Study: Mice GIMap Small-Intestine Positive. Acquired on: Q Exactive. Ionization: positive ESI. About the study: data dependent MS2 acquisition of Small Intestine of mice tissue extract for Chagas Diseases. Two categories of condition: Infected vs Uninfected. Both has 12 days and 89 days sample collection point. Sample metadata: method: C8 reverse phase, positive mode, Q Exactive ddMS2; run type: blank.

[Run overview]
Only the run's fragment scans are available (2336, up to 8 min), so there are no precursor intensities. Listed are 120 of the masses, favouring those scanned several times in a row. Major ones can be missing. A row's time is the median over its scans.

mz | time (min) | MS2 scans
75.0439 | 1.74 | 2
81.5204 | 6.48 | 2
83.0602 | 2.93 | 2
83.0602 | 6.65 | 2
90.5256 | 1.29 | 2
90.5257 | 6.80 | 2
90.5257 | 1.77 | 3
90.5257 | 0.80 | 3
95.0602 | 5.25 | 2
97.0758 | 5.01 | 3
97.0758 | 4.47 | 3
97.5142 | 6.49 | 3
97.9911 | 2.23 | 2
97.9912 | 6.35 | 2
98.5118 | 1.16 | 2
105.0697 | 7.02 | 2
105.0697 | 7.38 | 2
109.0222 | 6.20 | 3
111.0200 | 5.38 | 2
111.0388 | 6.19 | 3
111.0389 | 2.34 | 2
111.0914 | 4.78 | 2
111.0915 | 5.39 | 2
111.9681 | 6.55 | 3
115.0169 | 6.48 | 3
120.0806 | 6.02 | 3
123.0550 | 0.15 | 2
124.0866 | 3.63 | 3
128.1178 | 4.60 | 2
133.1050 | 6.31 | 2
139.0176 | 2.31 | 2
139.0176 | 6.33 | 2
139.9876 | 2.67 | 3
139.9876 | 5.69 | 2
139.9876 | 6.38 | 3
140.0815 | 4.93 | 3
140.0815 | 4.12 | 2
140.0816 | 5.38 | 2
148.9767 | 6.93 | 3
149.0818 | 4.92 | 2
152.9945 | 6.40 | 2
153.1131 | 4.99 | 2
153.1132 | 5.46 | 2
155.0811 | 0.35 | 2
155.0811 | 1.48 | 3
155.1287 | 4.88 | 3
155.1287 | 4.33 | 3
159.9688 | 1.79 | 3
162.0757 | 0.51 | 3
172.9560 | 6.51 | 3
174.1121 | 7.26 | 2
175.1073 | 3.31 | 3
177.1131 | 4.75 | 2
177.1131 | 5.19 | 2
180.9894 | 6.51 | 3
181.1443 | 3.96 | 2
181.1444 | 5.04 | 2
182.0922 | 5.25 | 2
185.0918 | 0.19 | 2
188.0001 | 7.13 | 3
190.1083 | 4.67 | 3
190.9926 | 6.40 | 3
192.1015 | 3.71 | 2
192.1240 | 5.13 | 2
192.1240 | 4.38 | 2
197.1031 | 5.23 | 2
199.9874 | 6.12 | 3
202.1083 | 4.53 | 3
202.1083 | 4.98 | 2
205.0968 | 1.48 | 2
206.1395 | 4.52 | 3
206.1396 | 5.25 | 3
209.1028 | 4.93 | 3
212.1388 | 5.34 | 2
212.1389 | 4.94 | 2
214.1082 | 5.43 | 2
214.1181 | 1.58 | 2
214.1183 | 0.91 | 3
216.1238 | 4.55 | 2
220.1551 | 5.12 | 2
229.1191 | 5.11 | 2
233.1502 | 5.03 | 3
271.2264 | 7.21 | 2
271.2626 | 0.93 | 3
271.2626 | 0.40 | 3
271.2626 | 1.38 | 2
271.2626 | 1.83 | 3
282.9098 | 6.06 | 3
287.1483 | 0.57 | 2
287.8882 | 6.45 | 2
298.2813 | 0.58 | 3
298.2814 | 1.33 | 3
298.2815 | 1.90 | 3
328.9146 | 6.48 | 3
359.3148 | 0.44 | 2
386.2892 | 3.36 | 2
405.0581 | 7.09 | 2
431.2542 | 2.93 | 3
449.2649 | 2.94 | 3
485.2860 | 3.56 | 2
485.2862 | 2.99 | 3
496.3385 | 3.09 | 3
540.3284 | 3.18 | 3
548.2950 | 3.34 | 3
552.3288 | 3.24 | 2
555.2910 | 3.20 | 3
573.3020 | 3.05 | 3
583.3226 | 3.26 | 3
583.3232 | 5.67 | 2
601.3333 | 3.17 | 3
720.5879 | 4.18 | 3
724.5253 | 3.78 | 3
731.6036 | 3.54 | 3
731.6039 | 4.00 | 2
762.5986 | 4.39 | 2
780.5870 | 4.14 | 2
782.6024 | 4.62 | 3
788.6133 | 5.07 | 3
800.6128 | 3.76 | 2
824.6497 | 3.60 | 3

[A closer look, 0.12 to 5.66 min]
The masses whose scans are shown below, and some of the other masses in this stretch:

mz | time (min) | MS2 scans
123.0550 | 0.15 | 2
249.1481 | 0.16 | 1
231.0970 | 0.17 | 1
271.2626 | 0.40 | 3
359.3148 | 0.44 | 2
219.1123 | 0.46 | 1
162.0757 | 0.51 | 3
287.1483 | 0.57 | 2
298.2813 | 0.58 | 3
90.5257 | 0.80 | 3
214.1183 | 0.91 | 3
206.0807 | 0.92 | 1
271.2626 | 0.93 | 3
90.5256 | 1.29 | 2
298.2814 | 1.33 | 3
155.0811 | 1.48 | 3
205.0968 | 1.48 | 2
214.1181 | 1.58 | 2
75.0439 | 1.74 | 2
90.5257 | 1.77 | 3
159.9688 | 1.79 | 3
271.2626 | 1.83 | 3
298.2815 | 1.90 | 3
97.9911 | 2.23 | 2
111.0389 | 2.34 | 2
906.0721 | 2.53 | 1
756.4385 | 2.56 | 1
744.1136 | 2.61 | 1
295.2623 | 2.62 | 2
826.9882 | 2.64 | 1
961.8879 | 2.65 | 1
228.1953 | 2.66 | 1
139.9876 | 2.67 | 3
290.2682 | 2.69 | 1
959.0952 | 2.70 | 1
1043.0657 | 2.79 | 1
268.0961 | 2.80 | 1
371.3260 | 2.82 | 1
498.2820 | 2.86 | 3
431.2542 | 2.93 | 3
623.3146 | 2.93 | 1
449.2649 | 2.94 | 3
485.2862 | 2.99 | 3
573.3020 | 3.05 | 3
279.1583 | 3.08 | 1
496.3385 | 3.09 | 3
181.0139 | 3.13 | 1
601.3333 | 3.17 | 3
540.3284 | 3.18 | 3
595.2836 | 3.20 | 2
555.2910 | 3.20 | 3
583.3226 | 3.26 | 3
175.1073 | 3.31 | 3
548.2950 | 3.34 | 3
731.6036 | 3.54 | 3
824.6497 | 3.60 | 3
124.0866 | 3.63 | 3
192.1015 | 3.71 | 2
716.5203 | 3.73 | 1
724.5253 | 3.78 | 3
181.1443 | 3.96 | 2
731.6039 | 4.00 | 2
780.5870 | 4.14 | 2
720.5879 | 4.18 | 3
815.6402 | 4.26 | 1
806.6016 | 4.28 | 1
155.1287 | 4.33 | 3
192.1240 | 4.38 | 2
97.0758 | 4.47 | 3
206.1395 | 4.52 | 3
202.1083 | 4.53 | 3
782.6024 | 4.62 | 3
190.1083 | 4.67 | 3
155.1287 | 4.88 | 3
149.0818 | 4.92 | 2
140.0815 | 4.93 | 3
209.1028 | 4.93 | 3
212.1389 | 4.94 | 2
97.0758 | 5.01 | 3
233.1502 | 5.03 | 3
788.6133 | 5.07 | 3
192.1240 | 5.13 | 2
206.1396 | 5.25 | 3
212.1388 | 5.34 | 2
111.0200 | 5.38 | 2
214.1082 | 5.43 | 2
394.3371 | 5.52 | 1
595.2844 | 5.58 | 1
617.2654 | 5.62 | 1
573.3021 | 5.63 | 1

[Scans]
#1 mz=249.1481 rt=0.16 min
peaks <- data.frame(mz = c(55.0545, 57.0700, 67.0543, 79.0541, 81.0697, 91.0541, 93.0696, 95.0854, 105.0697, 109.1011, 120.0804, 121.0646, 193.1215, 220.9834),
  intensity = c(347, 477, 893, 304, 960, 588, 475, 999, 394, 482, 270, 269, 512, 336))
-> Precursor ion composition C15H21O3+; no structure assigned.
Assigned peaks: 55.0545 C4H7+ loss of C11H14O3; 57.0700 C4H9+ loss of C11H12O3; 67.0543 C5H7+ loss of C10H14O3; 79.0541 C6H7+ loss of C9H14O3; 81.0697 C6H9+ loss of C9H12O3; 91.0541 C7H7+ loss of C8H14O3; 93.0696 C7H9+ loss of C8H12O3; 95.0854 C7H11+ loss of C8H10O3; 105.0697 C8H9+ loss of C7H12O3; 109.1011 C8H13+ loss of C7H8O3; 121.0646 C8H9O+ loss of C7H12O2; 193.1215 C12H17O2+ loss of C3H4O

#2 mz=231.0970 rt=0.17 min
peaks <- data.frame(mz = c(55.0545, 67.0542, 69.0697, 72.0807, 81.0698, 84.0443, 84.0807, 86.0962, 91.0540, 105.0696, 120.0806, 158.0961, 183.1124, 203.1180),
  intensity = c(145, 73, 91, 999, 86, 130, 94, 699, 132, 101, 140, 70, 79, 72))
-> Best ion formula, uncertain: C9H15N2O5+. (p = 0.54).
Assigned peaks: 55.0545 C4H7+ loss of C5H8N2O5; 67.0542 C5H7+ loss of C4H8N2O5; 69.0697 C5H9+ loss of C4H6N2O5; 72.0807 C4H10N+ loss of C5H5NO5; 81.0698 C6H9+ loss of C3H6N2O5; 84.0443 C4H6NO+ loss of C5H9NO4; 84.0807 C5H10N+ loss of C4H5NO5; 86.0962 C5H12N+ loss of C4H3NO5; 91.0540 C7H7+ loss of C2H8N2O5; 105.0696 C8H9+ loss of CH6N2O5; 120.0806 C8H10N+ loss of CH5NO5

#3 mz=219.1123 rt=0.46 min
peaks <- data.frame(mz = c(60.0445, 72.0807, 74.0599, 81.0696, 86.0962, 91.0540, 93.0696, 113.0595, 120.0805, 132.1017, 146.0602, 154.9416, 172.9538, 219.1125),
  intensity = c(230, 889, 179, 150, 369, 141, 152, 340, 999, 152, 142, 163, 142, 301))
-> Best ion formula, uncertain: C12H15N2O2+. (p = 0.69).
Assigned peaks: 60.0445 C2H6NO+ loss of C10H9NO; 72.0807 C4H10N+ loss of C8H5NO2; 74.0599 C3H8NO+ loss of C9H7NO; 81.0696 C6H9+ loss of C6H6N2O2; 91.0540 C7H7+ loss of C5H8N2O2; 93.0696 C7H9+ loss of C5H6N2O2; 113.0595 C6H9O2+ loss of C6H6N2; 120.0805 C8H10N+ loss of C4H5NO2; 146.0602 C9H8NO+ loss of C3H7NO; 219.1125 C12H15N2O2+ (precursor)

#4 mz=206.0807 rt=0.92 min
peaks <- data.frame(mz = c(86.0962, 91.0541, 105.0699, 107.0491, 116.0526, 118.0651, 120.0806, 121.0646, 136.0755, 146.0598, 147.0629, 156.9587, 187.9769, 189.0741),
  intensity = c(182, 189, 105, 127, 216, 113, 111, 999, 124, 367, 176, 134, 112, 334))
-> Composition C11H12NO3+; not identified further. (p = 0.95).
Assigned peaks: 91.0541 C7H7+ loss of C4H5NO3; 105.0699 C8H9+ loss of C3H3NO3; 107.0491 C7H7O+ loss of C4H5NO2; 118.0651 C8H8N+ loss of C3H4O3; 120.0806 C8H10N+ loss of C3H2O3; 121.0646 C8H9O+ loss of C3H3NO2; 136.0755 C8H10NO+ loss of C3H2O2; 146.0598 C9H8NO+ loss of C2H4O2
Possible structures for C11H11NO3 [M+H]+ (probability): 0.19 methyl (2S)-2-isocyanato-3-phenylpropanoate, COC(=O)C(Cc1ccccc1)N=C=O; 0.81 not listed

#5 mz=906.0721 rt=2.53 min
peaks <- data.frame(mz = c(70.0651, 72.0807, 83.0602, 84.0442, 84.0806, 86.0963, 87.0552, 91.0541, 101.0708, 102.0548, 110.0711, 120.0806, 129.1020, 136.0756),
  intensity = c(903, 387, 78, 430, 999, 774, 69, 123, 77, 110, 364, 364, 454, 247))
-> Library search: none. Formula: undetermined. By mass alone: 136.0756 C8H10NO+, 129.1020 C6H13N2O+, 120.0806 C8H10N+, 110.0711 C5H8N3+, 102.0548 C4H8NO2+, 101.0708 C4H9N2O+, 91.0541 C7H7+, 87.0552 C3H7N2O+, 86.0963 C5H12N+, 84.0806 C5H10N+, 84.0442 C4H6NO+, 83.0602 C4H7N2+, 72.0807 C4H10N+, 70.0651 C4H8N+. Often a marker: 136.0756 (tyrosine immonium), 120.0806 (phenylalanine immonium), 110.0711 (histidine immonium); isomers are possible.

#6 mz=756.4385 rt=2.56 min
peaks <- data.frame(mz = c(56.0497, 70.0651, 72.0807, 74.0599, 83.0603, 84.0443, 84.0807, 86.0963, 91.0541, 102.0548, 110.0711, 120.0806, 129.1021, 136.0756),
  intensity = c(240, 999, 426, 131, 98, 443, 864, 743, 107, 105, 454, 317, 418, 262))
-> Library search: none. Formula: undetermined. By mass alone: 136.0756 C8H10NO+, 129.1021 C6H13N2O+, 120.0806 C8H10N+, 110.0711 C5H8N3+, 102.0548 C4H8NO2+, 91.0541 C7H7+, 86.0963 C5H12N+, 84.0807 C5H10N+, 84.0443 C4H6NO+, 83.0603 C4H7N2+, 74.0599 C3H8NO+, 72.0807 C4H10N+, 70.0651 C4H8N+, 56.0497 C3H6N+. Often a marker: 136.0756 (tyrosine immonium), 120.0806 (phenylalanine immonium), 110.0711 (histidine immonium); isomers are possible.

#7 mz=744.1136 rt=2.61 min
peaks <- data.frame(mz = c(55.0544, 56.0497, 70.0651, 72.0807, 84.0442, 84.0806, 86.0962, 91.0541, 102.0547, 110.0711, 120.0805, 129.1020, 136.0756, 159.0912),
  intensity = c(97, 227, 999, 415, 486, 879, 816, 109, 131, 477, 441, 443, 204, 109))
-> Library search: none. Ranked ion formulas (unconfirmed): C31H26N3O19+, score 0.12. By mass alone: 159.0912 C10H11N2+, 136.0756 C8H10NO+, 129.1020 C6H13N2O+, 120.0805 C8H10N+, 110.0711 C5H8N3+, 102.0547 C4H8NO2+, 91.0541 C7H7+, 86.0962 C5H12N+, 84.0806 C5H10N+, 84.0442 C4H6NO+, 72.0807 C4H10N+, 70.0651 C4H8N+, 56.0497 C3H6N+, 55.0544 C4H7+. Often a marker: 136.0756 (tyrosine immonium), 120.0805 (phenylalanine immonium), 110.0711 (histidine immonium); isomers are possible.

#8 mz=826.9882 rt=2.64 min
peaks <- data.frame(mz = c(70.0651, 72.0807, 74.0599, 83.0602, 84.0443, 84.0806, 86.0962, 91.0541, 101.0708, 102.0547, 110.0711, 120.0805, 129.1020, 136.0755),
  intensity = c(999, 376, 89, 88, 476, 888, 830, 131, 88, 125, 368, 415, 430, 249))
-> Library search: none. Formula: undetermined. By mass alone: 136.0755 C8H10NO+, 129.1020 C6H13N2O+, 120.0805 C8H10N+, 110.0711 C5H8N3+, 102.0547 C4H8NO2+, 101.0708 C4H9N2O+, 91.0541 C7H7+, 86.0962 C5H12N+, 84.0806 C5H10N+, 84.0443 C4H6NO+, 83.0602 C4H7N2+, 74.0599 C3H8NO+, 72.0807 C4H10N+, 70.0651 C4H8N+. Often a marker: 136.0755 (tyrosine immonium), 120.0805 (phenylalanine immonium), 110.0711 (histidine immonium); isomers are possible.

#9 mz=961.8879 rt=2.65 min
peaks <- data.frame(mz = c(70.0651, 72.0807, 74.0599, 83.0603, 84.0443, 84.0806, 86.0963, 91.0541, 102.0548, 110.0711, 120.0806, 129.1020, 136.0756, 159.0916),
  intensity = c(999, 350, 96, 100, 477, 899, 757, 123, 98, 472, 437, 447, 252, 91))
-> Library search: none. Formula: undetermined. By mass alone: 159.0916 C10H11N2+, 136.0756 C8H10NO+, 129.1020 C6H13N2O+, 120.0806 C8H10N+, 110.0711 C5H8N3+, 102.0548 C4H8NO2+, 91.0541 C7H7+, 86.0963 C5H12N+, 84.0806 C5H10N+, 84.0443 C4H6NO+, 83.0603 C4H7N2+, 74.0599 C3H8NO+, 72.0807 C4H10N+, 70.0651 C4H8N+. Often a marker: 136.0756 (tyrosine immonium), 120.0806 (phenylalanine immonium), 110.0711 (histidine immonium); isomers are possible.

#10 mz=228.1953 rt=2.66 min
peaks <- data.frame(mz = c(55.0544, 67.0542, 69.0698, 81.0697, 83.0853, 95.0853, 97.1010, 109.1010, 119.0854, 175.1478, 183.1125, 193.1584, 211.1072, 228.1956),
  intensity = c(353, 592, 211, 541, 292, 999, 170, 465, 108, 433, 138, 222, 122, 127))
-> Best ion formula, uncertain: C13H26NO2+. (p = 0.88). Likely class: Fatty Acyls.
Assigned peaks: 55.0544 C4H7+ loss of C9H19NO2; 67.0542 C5H7+ loss of C8H19NO2; 69.0698 C5H9+ loss of C8H17NO2; 81.0697 C6H9+ loss of C7H17NO2; 83.0853 C6H11+ loss of C7H15NO2; 95.0853 C7H11+ loss of C6H15NO2; 97.1010 C7H13+ loss of C6H13NO2; 109.1010 C8H13+ loss of C5H13NO2; 119.0854 C9H11+; 175.1478 C13H19+ loss of 2 H2O + NH3; 193.1584 C13H21O+ loss of H2O + NH3; 228.1956 C13H26NO2+ (precursor)

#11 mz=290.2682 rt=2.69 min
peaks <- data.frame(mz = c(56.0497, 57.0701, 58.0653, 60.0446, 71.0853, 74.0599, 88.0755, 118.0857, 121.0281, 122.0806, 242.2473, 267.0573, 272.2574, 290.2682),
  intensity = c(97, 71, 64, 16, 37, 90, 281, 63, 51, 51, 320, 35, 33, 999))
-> Composition C16H36NO3+; not identified further. (p = 0.99). Likely class: Organonitrogen compounds.
Assigned peaks: 56.0497 C3H6N+; 57.0701 C4H9+; 58.0653 C3H8N+; 60.0446 C2H6NO+; 71.0853 C5H11+; 74.0599 C3H8NO+; 88.0755 C4H10NO+; 118.0857 C5H12NO2+ loss of C11H24O; 122.0806 C4H12NO3+ loss of C12H24; 242.2473 C15H32NO+ loss of CH4O2; 272.2574 C16H34NO2+ loss of H2O; 290.2682 C16H36NO3+ (precursor)

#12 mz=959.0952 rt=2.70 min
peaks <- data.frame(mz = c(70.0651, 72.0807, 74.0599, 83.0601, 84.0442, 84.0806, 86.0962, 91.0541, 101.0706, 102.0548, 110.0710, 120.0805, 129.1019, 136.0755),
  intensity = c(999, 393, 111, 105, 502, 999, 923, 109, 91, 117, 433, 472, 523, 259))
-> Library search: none. Formula: undetermined. By mass alone: 136.0755 C8H10NO+, 129.1019 C6H13N2O+, 120.0805 C8H10N+, 110.0710 C5H8N3+, 102.0548 C4H8NO2+, 101.0706 C4H9N2O+, 91.0541 C7H7+, 86.0962 C5H12N+, 84.0806 C5H10N+, 84.0442 C4H6NO+, 83.0601 C4H7N2+, 74.0599 C3H8NO+, 72.0807 C4H10N+, 70.0651 C4H8N+. Often a marker: 136.0755 (tyrosine immonium), 120.0805 (phenylalanine immonium), 110.0710 (histidine immonium); isomers are possible.

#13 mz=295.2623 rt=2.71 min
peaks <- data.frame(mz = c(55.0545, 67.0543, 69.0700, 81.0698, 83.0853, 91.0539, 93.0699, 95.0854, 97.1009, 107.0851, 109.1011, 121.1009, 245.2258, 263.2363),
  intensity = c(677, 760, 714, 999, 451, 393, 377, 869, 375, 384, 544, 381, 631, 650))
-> A weak lead: FA 18:1;O methyl ester, C19H36O3, [M+H-H2O]+. (p = 0.66).
Assigned peaks: 55.0545 C4H7+; 67.0543 C5H7+; 69.0700 C5H9+; 81.0698 C6H9+; 83.0853 C6H11+; 91.0539 C7H7+; 93.0699 C7H9+; 95.0854 C7H11+; 97.1009 C7H13+ loss of C12H22O2; 107.0851 C8H11+ loss of C11H24O2; 109.1011 C8H13+ loss of C11H22O2; 121.1009 C9H13+ loss of C10H22O2; 245.2258 C18H29+; 263.2363 C18H31O+ loss of CH4O

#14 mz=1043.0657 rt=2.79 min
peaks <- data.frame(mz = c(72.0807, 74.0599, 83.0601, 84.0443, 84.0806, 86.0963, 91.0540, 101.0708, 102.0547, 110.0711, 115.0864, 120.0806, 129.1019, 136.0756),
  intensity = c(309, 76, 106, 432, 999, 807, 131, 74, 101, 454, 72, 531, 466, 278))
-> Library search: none. Formula: undetermined. By mass alone: 136.0756 C8H10NO+, 129.1019 C6H13N2O+, 120.0806 C8H10N+, 115.0864 C5H11N2O+, 110.0711 C5H8N3+, 102.0547 C4H8NO2+, 101.0708 C4H9N2O+, 91.0540 C7H7+, 86.0963 C5H12N+, 84.0806 C5H10N+, 84.0443 C4H6NO+, 83.0601 C4H7N2+, 74.0599 C3H8NO+, 72.0807 C4H10N+. Often a marker: 136.0756 (tyrosine immonium), 120.0806 (phenylalanine immonium), 110.0711 (histidine immonium); isomers are possible.

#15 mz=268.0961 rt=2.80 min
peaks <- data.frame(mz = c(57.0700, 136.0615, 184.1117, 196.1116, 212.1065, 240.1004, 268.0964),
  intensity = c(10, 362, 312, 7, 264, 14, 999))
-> Composition C16H14NO3+; not identified further. (p = 0.97). Likely class: Coumarins and derivatives. Possibly formed in the source.
Assigned peaks: 184.1117 C13H14N+ loss of C3O3; 212.1065 C14H14NO+ loss of C2O2; 268.0964 C16H14NO3+ (precursor)

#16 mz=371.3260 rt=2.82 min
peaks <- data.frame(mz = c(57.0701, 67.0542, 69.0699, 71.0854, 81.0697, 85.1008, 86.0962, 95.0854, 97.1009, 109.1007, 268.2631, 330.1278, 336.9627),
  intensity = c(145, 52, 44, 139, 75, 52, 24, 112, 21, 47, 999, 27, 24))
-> Putatively Myristamidopropyl betaine (C21H43N2O3, [M]+): CCCCCCCCCCCCCC(=O)NCCC[N+](C)(C)CC(=O)O Chain isomers are possible.
Assigned peaks: 57.0701 C4H9+; 67.0542 C5H7+; 69.0699 C5H9+; 71.0854 C5H11+; 81.0697 C6H9+; 85.1008 C6H13+; 95.0854 C7H11+; 109.1007 C8H13+; 268.2631 C17H34NO+ loss of C4H9NO2

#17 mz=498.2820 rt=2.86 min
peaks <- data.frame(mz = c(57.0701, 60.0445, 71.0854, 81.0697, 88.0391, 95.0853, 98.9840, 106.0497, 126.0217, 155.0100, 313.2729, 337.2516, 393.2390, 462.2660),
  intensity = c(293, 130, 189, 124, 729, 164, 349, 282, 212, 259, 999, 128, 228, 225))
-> Lipid LPS 16:0 (C22H44NO9P, [M+H]+); chains and positions are not fixed. (p = 0.91).
Assigned peaks: 57.0701 C4H9+; 60.0445 C2H6NO+; 71.0854 C5H11+; 81.0697 C6H9+; 88.0391 C3H6NO2+; 95.0853 C7H11+; 98.9840 H4O4P+; 106.0497 C3H8NO3+; 155.0100 C3H8O5P+; 313.2729 C19H37O3+ loss of C3H8NO6P; 393.2390 C19H38O6P+ loss of C3H7NO3

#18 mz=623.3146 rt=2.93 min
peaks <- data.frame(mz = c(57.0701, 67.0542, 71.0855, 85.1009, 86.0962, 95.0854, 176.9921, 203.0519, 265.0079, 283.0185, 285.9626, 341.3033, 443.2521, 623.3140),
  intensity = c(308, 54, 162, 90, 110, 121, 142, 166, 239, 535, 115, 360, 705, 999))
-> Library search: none. Formula: undetermined. Losses from the precursor: C6H12O6 to 443.2521. By mass alone: 95.0854 C7H11+, 86.0962 C5H12N+, 85.1009 C6H13+, 71.0855 C5H11+, 67.0542 C5H7+, 57.0701 C4H9+. Often a marker: 86.0962 (leucine or isoleucine immonium); isomers are possible.

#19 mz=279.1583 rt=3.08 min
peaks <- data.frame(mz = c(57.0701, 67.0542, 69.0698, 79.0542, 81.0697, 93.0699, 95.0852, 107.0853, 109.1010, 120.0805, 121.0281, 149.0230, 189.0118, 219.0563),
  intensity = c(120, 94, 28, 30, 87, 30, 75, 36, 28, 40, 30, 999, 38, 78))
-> [M+H]+ of C16H22O4. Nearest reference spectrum Dibutyl phthalate, CCCCOC(=O)c1ccccc1C(=O)OCCCC; the fit is partial, so an isomer is as likely. Class: Benzenoids > Benzene and substituted derivatives.
Assigned peaks: 57.0701 C4H9+; 67.0542 C5H7+; 69.0698 C5H9+; 79.0542 C6H7+; 81.0697 C6H9+ loss of C10H14O4; 95.0852 C7H11+ loss of C9H12O4; 109.1010 C8H13+ loss of C8H10O4; 121.0281 C7H5O2+ loss of C9H18O2; 149.0230 C8H5O3+ loss of C8H18O

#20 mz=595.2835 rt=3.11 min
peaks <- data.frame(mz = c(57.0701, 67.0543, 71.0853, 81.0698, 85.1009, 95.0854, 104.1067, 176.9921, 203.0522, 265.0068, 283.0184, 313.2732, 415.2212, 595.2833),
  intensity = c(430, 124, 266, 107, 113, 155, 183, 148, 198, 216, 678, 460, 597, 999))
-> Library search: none. Formula: undetermined. Losses from the precursor: C6H12O6 to 415.2212. By mass alone: 104.1067 C5H14NO+, 95.0854 C7H11+, 85.1009 C6H13+, 81.0698 C6H9+, 71.0853 C5H11+, 67.0543 C5H7+, 57.0701 C4H9+. Often a marker: 104.1067 (choline); isomers are possible.

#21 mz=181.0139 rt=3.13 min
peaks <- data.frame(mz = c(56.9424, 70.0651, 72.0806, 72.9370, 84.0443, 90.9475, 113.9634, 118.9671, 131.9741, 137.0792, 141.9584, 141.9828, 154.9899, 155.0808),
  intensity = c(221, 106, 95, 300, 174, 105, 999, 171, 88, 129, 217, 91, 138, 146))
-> Likely inorganic or metal-containing ion. (p = 0.80)

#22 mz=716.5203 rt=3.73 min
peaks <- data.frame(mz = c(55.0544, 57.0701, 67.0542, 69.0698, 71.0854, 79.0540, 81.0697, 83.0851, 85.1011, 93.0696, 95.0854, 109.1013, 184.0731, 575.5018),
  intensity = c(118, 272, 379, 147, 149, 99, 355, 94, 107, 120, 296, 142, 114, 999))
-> Composition C39H75NO8P+; not identified further. (p = 1.00). Likely class: Glycerophospholipids.
Assigned peaks: 55.0544 C4H7+; 57.0701 C4H9+; 67.0542 C5H7+; 69.0698 C5H9+; 71.0854 C5H11+; 79.0540 C6H7+; 81.0697 C6H9+; 83.0851 C6H11+; 85.1011 C6H13+; 93.0696 C7H9+; 95.0854 C7H11+; 109.1013 C8H13+; 184.0731 C5H15NO4P+; 575.5018 C37H67O4+ loss of C2H8NO4P

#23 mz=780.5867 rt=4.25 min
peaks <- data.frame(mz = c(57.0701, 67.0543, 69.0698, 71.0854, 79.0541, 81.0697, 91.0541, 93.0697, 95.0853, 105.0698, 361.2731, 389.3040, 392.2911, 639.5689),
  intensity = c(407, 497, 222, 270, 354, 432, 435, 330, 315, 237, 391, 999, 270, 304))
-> Composition C45H83NO7P+; not identified further. (p = 1.00). Likely class: Glycerophospholipids.
Assigned peaks: 57.0701 C4H9+; 67.0543 C5H7+; 69.0698 C5H9+; 71.0854 C5H11+; 79.0541 C6H7+; 81.0697 C6H9+; 91.0541 C7H7+; 93.0697 C7H9+; 95.0853 C7H11+; 105.0698 C8H9+; 361.2731 C23H37O3+; 389.3040 C25H41O3+; 392.2911 C20H43NO4P+; 639.5689 C43H75O3+ loss of C2H8NO4P

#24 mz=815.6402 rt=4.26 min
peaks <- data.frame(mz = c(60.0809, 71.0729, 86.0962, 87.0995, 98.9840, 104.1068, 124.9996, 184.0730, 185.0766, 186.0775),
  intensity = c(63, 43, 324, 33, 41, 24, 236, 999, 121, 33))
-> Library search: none. Formula: undetermined. By mass alone: 86.0962 C5H12N+, 60.0809 C3H10N+.

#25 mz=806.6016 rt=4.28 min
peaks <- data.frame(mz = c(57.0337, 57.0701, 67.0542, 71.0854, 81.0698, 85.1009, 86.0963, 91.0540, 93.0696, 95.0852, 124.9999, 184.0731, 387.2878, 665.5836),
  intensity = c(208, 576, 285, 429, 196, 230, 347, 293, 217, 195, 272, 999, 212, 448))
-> Composition C47H85NO7P+; not identified further. (p = 0.96). Likely class: Glycerophospholipids.
Assigned peaks: 57.0337 C3H5O+; 57.0701 C4H9+; 67.0542 C5H7+; 71.0854 C5H11+; 81.0698 C6H9+; 85.1009 C6H13+; 86.0963 C5H12N+; 91.0540 C7H7+; 93.0696 C7H9+; 95.0852 C7H11+; 124.9999 C2H6O4P+; 184.0731 C5H15NO4P+; 387.2878 C25H39O3+

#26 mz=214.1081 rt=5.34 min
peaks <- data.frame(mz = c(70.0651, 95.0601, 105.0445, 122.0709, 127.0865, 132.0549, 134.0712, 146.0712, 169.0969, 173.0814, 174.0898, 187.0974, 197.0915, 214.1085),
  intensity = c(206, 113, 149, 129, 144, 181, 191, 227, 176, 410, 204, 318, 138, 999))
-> Best ion formula, uncertain: C11H12N5+. (p = 0.71).
Assigned peaks: 70.0651 C4H8N+ loss of C7H4N4; 95.0601 C5H7N2+ loss of C6H5N3; 105.0445 C6H5N2+ loss of C5H7N3; 122.0709 C6H8N3+ loss of C5H4N2; 132.0549 C7H6N3+ loss of C4H6N2; 134.0712 C7H8N3+ loss of C4H4N2; 146.0712 C8H8N3+ loss of C3H4N2; 173.0814 C9H9N4+ loss of C2H3N; 174.0898 C9H10N4+•; 187.0974 C10H11N4+ loss of HCN; 214.1085 C11H12N5+ (precursor)

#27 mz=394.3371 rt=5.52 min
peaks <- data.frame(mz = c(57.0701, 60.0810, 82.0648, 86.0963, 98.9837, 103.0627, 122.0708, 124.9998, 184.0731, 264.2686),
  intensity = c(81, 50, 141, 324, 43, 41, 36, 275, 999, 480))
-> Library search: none. Formula: undetermined. By mass alone: 86.0963 C5H12N+, 82.0648 C5H8N+, 60.0810 C3H10N+, 57.0701 C4H9+.

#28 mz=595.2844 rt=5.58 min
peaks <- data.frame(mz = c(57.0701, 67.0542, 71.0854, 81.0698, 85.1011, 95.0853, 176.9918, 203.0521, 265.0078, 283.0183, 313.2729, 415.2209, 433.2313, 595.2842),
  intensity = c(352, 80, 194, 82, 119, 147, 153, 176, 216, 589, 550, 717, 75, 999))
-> Likely the lipid LPI 16:0 (C25H49O12P, [M+Na]+). (p = 0.80).
Assigned peaks: 57.0701 C4H9+; 67.0542 C5H7+; 71.0854 C5H11+; 81.0698 C6H9+; 85.1011 C6H13+; 95.0853 C7H11+; 176.9918 C3H7NaO5P+; 203.0521 C6H12NaO6+; 265.0078 C6H11NaO8P+; 283.0183 C6H13NaO9P+; 313.2729 C19H37O3+; 415.2209 C19H37NaO6P+ loss of C6H12O6; 433.2313 C19H39NaO7P+ loss of C6H10O5; 595.2842 C25H49NaO12P+ (precursor)

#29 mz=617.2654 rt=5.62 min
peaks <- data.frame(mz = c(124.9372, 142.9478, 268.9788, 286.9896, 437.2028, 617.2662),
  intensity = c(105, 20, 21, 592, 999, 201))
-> Appears at about the same time as scan 28, and together they fit one molecule, C25H49O12P, as [M+Na]+ there and [M+2Na-H]+ here. From this scan alone: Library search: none. Ranked ion formulas (unconfirmed): C26H51O10P2S+, score 0.57. The first would be C26H50O10P2S as [M+H]+. Losses from the precursor: C6H12O6 to 437.2028.

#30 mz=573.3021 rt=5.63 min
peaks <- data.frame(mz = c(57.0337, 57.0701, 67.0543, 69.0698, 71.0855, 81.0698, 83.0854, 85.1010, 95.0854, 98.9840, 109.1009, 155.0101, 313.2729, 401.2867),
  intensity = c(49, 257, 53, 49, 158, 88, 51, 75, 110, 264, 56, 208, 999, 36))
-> Elutes with scan 28, and together they fit one molecule, C25H49O12P, as [M+Na]+ there and [M+H]+ here. Lipid LPI 16:0 (C25H49O12P, [M+H]+); chains and positions are not fixed. (p = 0.97).
Assigned peaks: 57.0337 C3H5O+; 57.0701 C4H9+; 67.0543 C5H7+; 69.0698 C5H9+; 71.0855 C5H11+; 81.0698 C6H9+; 83.0854 C6H11+; 85.1010 C6H13+; 95.0854 C7H11+; 98.9840 H4O4P+; 109.1009 C8H13+; 155.0101 C3H8O5P+; 313.2729 C19H37O3+

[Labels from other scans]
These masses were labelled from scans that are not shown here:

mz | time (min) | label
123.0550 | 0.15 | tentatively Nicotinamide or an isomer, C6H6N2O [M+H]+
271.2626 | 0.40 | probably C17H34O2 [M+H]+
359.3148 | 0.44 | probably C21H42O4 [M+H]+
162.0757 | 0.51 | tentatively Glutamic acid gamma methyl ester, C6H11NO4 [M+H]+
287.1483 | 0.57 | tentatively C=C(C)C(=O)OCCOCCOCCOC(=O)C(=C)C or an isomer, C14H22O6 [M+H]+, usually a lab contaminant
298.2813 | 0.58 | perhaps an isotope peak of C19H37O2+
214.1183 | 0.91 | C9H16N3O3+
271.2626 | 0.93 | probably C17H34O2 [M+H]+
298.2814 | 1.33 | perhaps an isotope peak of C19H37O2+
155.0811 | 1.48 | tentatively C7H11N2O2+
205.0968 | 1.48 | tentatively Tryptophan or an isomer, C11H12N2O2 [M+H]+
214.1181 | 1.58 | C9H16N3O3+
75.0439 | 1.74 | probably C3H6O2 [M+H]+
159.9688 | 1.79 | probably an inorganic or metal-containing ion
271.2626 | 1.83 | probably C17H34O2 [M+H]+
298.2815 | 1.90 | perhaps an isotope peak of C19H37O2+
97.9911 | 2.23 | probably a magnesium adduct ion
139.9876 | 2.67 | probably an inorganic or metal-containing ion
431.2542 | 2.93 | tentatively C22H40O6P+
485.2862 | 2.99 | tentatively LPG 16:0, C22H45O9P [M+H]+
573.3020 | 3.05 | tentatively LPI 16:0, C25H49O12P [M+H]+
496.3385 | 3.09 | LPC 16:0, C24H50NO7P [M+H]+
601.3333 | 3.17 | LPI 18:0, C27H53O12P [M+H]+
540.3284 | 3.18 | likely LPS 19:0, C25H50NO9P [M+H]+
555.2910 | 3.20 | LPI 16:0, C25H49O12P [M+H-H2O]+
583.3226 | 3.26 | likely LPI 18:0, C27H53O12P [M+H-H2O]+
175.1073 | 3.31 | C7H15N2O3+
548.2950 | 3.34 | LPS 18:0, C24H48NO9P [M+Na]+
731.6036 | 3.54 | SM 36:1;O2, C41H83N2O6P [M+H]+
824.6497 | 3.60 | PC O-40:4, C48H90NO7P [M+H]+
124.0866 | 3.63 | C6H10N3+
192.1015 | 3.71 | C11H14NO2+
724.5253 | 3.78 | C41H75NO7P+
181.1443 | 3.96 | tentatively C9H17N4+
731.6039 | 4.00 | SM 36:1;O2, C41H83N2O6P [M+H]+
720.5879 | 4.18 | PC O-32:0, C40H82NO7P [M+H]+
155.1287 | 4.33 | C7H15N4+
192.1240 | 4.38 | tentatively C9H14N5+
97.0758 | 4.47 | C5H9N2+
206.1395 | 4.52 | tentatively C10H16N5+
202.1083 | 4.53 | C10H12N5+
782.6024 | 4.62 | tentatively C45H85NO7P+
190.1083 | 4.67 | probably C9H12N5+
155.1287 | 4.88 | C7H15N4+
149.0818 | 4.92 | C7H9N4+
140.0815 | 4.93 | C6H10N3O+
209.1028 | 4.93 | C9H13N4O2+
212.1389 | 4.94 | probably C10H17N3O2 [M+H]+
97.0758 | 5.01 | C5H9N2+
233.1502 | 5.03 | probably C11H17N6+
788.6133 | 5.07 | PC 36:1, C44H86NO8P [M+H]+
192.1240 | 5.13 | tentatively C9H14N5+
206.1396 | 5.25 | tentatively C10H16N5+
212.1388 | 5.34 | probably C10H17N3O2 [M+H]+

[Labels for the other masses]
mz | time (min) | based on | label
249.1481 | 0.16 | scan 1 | C15H21O3+
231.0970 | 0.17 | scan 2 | tentatively C9H15N2O5+
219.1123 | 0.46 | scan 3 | tentatively C12H15N2O2+
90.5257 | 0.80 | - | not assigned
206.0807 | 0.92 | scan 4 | C11H12NO3+
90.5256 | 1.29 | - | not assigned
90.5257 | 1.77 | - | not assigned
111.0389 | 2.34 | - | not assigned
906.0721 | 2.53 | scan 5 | not assigned
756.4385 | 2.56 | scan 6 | not assigned
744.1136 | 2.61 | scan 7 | not assigned
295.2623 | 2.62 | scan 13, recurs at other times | tentatively FA 18:1;O methyl ester, C19H36O3 [M+H-H2O]+ (perhaps background, or a peak's tail)
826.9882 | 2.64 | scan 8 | not assigned
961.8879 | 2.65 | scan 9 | not assigned
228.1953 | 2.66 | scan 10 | tentatively C13H26NO2+
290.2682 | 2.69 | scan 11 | C16H36NO3+
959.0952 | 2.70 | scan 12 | not assigned
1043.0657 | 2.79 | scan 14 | not assigned
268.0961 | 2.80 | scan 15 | C16H14NO3+
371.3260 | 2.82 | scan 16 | putatively Myristamidopropyl betaine or an isomer, C21H43N2O3 [M]+, usually a lab contaminant
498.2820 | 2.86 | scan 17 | LPS 16:0, C22H44NO9P [M+H]+
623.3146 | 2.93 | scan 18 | not assigned
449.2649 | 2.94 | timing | probably [M+H-2H2O]+ of the molecule that gives 485.2862 (tentatively LPG 16:0)
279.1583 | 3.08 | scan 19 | tentatively Dibutyl phthalate or an isomer, C16H22O4 [M+H]+, usually a lab contaminant
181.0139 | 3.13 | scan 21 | probably an inorganic or metal-containing ion
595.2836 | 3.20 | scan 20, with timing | probably [M+Na]+ of the molecule that gives 555.2910 (LPI 16:0)
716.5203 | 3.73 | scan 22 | C39H75NO8P+
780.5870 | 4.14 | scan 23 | C45H83NO7P+
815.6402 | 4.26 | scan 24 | not assigned
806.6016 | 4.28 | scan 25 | C47H85NO7P+
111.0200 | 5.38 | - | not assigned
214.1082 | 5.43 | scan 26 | tentatively C11H12N5+
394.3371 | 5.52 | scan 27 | not assigned
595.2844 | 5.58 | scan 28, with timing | probably [M+Na]+ of the molecule that gives 573.3021 (LPI 16:0)
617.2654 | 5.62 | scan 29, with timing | probably [M+2Na-H]+ of the molecule that gives 573.3021 (LPI 16:0)
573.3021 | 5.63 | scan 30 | LPI 16:0, C25H49O12P [M+H]+

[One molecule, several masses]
- At 2.99 min, 2 masses probably come from one molecule, tentatively LPG 16:0 (C22H45O9P): 485.2862 [M+H]+ and 449.2649 [M+H-2H2O]+.
- At 3.20 min, 2 masses probably come from one molecule, LPI 16:0 (C25H49O12P): 555.2910 [M+H-H2O]+ and 595.2836 [M+Na]+.
- At 5.63 min, 3 masses probably come from one molecule, LPI 16:0 (C25H49O12P): 573.3021 [M+H]+, 595.2844 [M+Na]+ and 617.2654 [M+2Na-H]+.